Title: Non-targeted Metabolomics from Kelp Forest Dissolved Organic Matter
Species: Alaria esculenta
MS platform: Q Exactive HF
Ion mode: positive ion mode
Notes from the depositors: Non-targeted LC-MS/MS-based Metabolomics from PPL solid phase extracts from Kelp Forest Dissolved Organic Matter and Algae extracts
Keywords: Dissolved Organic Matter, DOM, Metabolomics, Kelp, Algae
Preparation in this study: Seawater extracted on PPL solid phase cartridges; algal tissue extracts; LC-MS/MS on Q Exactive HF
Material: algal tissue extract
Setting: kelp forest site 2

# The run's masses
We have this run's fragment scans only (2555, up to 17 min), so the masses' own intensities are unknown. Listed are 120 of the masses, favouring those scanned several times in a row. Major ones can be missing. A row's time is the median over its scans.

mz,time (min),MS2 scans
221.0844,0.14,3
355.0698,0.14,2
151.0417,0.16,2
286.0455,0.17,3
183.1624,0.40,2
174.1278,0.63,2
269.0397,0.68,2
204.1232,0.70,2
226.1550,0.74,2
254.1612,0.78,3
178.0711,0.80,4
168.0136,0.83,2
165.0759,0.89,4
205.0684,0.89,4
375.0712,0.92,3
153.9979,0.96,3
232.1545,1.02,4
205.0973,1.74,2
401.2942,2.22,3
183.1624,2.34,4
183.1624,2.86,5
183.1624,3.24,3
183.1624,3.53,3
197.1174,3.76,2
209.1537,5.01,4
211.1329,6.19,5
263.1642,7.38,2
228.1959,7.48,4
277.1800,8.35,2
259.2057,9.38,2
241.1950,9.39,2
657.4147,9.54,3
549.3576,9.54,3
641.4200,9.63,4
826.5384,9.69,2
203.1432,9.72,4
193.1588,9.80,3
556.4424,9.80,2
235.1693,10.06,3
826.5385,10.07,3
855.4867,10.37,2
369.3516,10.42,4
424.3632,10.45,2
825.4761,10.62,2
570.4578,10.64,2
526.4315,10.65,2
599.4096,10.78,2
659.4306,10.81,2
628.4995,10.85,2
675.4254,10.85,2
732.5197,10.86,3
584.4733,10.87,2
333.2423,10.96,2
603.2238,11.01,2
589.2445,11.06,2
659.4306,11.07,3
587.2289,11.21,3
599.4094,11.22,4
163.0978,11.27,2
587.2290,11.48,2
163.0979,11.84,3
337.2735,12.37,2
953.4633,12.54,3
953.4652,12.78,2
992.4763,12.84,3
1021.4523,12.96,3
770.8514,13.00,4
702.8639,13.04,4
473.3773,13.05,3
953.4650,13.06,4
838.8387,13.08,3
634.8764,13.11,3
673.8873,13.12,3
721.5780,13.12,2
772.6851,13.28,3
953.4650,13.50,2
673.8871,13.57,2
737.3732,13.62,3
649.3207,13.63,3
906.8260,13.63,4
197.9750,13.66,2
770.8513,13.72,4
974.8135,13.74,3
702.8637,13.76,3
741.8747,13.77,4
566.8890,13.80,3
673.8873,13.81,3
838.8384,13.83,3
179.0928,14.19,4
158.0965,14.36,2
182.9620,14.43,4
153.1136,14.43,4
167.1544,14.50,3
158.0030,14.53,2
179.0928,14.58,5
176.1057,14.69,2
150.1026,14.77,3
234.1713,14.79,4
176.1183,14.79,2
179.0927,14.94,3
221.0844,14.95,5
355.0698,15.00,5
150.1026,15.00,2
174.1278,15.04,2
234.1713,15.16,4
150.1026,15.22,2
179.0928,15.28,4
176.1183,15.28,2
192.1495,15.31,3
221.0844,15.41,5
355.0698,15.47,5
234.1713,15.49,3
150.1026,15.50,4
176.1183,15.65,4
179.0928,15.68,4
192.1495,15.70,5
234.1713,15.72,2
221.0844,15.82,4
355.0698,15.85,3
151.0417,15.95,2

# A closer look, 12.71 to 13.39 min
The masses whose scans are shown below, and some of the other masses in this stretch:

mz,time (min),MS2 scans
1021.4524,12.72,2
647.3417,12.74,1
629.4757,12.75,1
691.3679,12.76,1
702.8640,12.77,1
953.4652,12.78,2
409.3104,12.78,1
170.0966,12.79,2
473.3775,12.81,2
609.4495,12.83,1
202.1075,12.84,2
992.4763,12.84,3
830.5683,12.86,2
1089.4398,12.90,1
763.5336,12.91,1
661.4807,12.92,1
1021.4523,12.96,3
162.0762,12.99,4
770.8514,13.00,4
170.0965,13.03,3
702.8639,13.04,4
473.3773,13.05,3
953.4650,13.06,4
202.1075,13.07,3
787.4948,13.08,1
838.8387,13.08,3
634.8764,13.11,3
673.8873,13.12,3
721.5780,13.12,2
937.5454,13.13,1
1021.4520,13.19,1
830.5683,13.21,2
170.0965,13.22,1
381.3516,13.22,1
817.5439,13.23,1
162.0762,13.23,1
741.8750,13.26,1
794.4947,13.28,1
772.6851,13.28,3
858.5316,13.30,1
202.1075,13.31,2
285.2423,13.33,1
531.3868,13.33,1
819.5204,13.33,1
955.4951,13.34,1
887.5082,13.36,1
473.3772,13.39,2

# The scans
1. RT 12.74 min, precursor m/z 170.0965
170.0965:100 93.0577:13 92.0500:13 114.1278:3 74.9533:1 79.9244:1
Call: The ion is C12H12N+. Likely class: Benzene and substituted derivatives.
Annotated peaks: 92.0500 = C6H6N+; 93.0577 = C6H7N+•; 170.0965 = C12H12N+ precursor

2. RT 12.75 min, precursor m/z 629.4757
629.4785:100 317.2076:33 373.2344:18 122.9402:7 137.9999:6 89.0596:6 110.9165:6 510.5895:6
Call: Ion formula probably C37H66NaO6+.

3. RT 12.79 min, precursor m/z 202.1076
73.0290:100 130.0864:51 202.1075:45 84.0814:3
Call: The ion is C9H16NO4+. Likely class: Carboxylic acids and derivatives.
Annotated peaks: 73.0290 = C3H5O2+; 130.0864 = C6H12NO2+; 202.1075 = C9H16NO4+ precursor

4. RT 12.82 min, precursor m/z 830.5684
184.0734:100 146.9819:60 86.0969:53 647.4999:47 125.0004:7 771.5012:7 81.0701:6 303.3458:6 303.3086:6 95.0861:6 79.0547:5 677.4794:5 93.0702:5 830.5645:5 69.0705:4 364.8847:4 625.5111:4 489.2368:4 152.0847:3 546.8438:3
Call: The ion is C46H82NNaO8P+. Likely class: Glycerophospholipids.
Annotated peaks: 69.0705 = C5H9+; 79.0547 = C6H7+; 81.0701 = C6H9+; 86.0969 = C5H12N+; 93.0702 = C7H9+; 95.0861 = C7H11+; 146.9819 = C2H5NaO4P+; 647.4999 = C34H73NaO7P+; 830.5645 = C46H82NNaO8P+ precursor

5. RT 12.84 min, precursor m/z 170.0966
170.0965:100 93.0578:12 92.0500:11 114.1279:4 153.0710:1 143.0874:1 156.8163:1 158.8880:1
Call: The ion is C12H12N+.
Annotated peaks: 92.0500 = C6H6N+; 93.0578 = C6H7N+•; 153.0710 = C12H9+; 170.0965 = C12H12N+ precursor

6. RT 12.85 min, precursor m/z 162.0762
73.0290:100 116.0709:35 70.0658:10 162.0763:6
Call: The ion is C6H12NO4+.
Annotated peaks: 70.0658 = C4H8N+; 73.0290 = C3H5O2+; 116.0709 = C5H10NO2+; 162.0763 = C6H12NO4+ precursor

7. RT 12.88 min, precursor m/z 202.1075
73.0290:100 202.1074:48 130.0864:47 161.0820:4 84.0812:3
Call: The ion is C9H16NO4+. Likely class: Carboxylic acids and derivatives.
Annotated peaks: 73.0290 = C3H5O2+; 130.0864 = C6H12NO2+; 202.1074 = C9H16NO4+ precursor

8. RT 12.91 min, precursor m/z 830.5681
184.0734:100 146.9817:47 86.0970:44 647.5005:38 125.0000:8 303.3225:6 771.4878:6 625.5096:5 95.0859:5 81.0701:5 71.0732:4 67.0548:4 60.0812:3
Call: The ion is C46H82NNaO8P+. Likely class: Glycerophospholipids.
Annotated peaks: 67.0548 = C5H7+; 81.0701 = C6H9+; 86.0970 = C5H12N+; 95.0859 = C7H11+; 146.9817 = C2H5NaO4P+; 647.5005 = C34H73NaO7P+

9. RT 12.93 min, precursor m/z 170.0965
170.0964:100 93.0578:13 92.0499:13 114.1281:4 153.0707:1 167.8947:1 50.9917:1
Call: The ion is C12H12N+. Likely class: Benzene and substituted derivatives.
Annotated peaks: 92.0499 = C6H6N+; 93.0578 = C6H7N+•; 153.0707 = C12H9+; 170.0964 = C12H12N+ precursor

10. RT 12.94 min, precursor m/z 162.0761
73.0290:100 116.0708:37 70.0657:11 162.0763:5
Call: The ion is C6H12NO4+.
Annotated peaks: 70.0657 = C4H8N+; 73.0290 = C3H5O2+; 116.0708 = C5H10NO2+; 162.0763 = C6H12NO4+ precursor

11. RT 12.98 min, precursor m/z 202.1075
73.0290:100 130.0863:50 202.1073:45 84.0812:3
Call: The ion is C9H16NO4+. Likely class: Carboxylic acids and derivatives.
Annotated peaks: 73.0290 = C3H5O2+; 130.0863 = C6H12NO2+; 202.1073 = C9H16NO4+ precursor

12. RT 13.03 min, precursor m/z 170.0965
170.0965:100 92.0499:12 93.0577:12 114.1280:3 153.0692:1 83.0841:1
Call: The ion is C12H12N+. Likely class: Benzene and substituted derivatives.
Annotated peaks: 92.0499 = C6H6N+; 93.0577 = C6H7N+•; 170.0965 = C12H12N+ precursor

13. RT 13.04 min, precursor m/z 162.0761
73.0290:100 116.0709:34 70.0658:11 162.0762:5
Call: The ion is C6H12NO4+.
Annotated peaks: 70.0658 = C4H8N+; 73.0290 = C3H5O2+; 116.0709 = C5H10NO2+; 162.0762 = C6H12NO4+ precursor

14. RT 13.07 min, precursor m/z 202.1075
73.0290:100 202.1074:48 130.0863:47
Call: The ion is C9H16NO4+.
Annotated peaks: 73.0290 = C3H5O2+; 130.0863 = C6H12NO2+; 202.1074 = C9H16NO4+ precursor

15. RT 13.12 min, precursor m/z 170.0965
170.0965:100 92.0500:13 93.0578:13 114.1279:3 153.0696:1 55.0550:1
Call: The ion is C12H12N+. Likely class: Benzene and substituted derivatives.
Annotated peaks: 55.0550 = C4H7+; 92.0500 = C6H6N+; 93.0578 = C6H7N+•; 153.0696 = C12H9+; 170.0965 = C12H12N+ precursor

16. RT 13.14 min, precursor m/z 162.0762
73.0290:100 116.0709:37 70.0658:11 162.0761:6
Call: The ion is C6H12NO4+.
Annotated peaks: 70.0658 = C4H8N+; 73.0290 = C3H5O2+; 116.0709 = C5H10NO2+; 162.0761 = C6H12NO4+ precursor

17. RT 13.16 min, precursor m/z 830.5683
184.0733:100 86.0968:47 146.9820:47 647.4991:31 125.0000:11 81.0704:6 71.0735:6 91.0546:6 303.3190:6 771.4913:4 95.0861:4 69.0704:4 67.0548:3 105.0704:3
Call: The ion is C46H82NNaO8P+. Likely class: Glycerophospholipids.
Annotated peaks: 81.0704 = C6H9+; 86.0968 = C5H12N+; 91.0546 = C7H7+; 146.9820 = C2H5NaO4P+

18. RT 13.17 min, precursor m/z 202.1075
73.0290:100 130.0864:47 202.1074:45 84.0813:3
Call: The ion is C9H16NO4+. Likely class: Carboxylic acids and derivatives.
Annotated peaks: 73.0290 = C3H5O2+; 130.0864 = C6H12NO2+; 202.1074 = C9H16NO4+ precursor

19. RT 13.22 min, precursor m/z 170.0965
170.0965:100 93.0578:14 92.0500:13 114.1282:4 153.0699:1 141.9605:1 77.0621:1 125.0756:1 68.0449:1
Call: The ion is C12H12N+. Likely class: Benzene and substituted derivatives.
Annotated peaks: 92.0500 = C6H6N+; 93.0578 = C6H7N+•; 153.0699 = C12H9+; 170.0965 = C12H12N+ precursor

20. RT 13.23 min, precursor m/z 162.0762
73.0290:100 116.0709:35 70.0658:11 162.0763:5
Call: The ion is C6H12NO4+.
Annotated peaks: 70.0658 = C4H8N+; 73.0290 = C3H5O2+; 116.0709 = C5H10NO2+; 162.0763 = C6H12NO4+ precursor

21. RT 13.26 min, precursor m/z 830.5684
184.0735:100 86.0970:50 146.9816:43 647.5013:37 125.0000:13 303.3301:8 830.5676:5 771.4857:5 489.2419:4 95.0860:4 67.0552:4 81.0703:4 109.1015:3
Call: The ion is C46H82NNaO8P+. Likely class: Glycerophospholipids.
Annotated peaks: 86.0970 = C5H12N+; 95.0860 = C7H11+; 146.9816 = C2H5NaO4P+; 830.5676 = C46H82NNaO8P+ precursor

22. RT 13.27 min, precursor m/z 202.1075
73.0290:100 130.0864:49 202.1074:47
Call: The ion is C9H16NO4+. Likely class: Carboxylic acids and derivatives.
Annotated peaks: 73.0290 = C3H5O2+; 130.0864 = C6H12NO2+; 202.1074 = C9H16NO4+ precursor

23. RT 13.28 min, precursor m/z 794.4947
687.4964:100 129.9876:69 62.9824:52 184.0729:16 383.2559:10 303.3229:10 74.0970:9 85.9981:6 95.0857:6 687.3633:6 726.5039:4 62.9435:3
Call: Small ions: 95.0857 C7H11+, 74.0970 C4H12N+.

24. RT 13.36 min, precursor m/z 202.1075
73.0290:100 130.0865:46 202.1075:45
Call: The ion is C9H16NO4+. Likely class: Carboxylic acids and derivatives.
Annotated peaks: 73.0290 = C3H5O2+; 130.0865 = C6H12NO2+; 202.1075 = C9H16NO4+ precursor

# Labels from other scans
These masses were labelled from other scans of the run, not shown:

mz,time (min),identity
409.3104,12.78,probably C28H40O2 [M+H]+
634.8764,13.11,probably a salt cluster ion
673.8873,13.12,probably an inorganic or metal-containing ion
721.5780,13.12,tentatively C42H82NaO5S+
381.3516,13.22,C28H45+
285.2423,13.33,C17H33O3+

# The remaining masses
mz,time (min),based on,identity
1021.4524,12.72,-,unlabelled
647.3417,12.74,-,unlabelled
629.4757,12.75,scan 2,tentatively C37H66NaO6+
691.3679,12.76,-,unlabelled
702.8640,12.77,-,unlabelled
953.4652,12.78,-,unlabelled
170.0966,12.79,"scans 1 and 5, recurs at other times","C12H12N+ (perhaps background, or a peak's tail)"
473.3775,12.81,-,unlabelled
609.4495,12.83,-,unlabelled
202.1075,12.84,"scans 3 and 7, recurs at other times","C9H16NO4+ (perhaps background, or a peak's tail)"
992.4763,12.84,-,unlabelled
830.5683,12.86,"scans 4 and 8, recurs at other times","C46H82NNaO8P+ (perhaps background, or a peak's tail)"
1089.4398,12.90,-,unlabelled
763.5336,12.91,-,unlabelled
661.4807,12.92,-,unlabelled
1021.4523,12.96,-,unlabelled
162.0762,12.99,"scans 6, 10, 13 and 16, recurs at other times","C6H12NO4+ (perhaps background, or a peak's tail)"
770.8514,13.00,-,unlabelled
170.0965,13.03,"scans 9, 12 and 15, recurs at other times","C12H12N+ (perhaps background, or a peak's tail)"
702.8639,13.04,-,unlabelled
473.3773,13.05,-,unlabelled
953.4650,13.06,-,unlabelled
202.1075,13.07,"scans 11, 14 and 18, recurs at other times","C9H16NO4+ (perhaps background, or a peak's tail)"
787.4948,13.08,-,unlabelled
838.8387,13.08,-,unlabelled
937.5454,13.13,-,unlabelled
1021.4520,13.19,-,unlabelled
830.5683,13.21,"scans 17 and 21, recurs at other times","C46H82NNaO8P+ (perhaps background, or a peak's tail)"
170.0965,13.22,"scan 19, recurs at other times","C12H12N+ (perhaps background, or a peak's tail)"
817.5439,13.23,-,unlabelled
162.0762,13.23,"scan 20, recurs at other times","C6H12NO4+ (perhaps background, or a peak's tail)"
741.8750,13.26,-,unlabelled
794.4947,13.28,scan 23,unlabelled
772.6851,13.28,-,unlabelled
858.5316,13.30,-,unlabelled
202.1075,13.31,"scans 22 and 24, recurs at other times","C9H16NO4+ (perhaps background, or a peak's tail)"
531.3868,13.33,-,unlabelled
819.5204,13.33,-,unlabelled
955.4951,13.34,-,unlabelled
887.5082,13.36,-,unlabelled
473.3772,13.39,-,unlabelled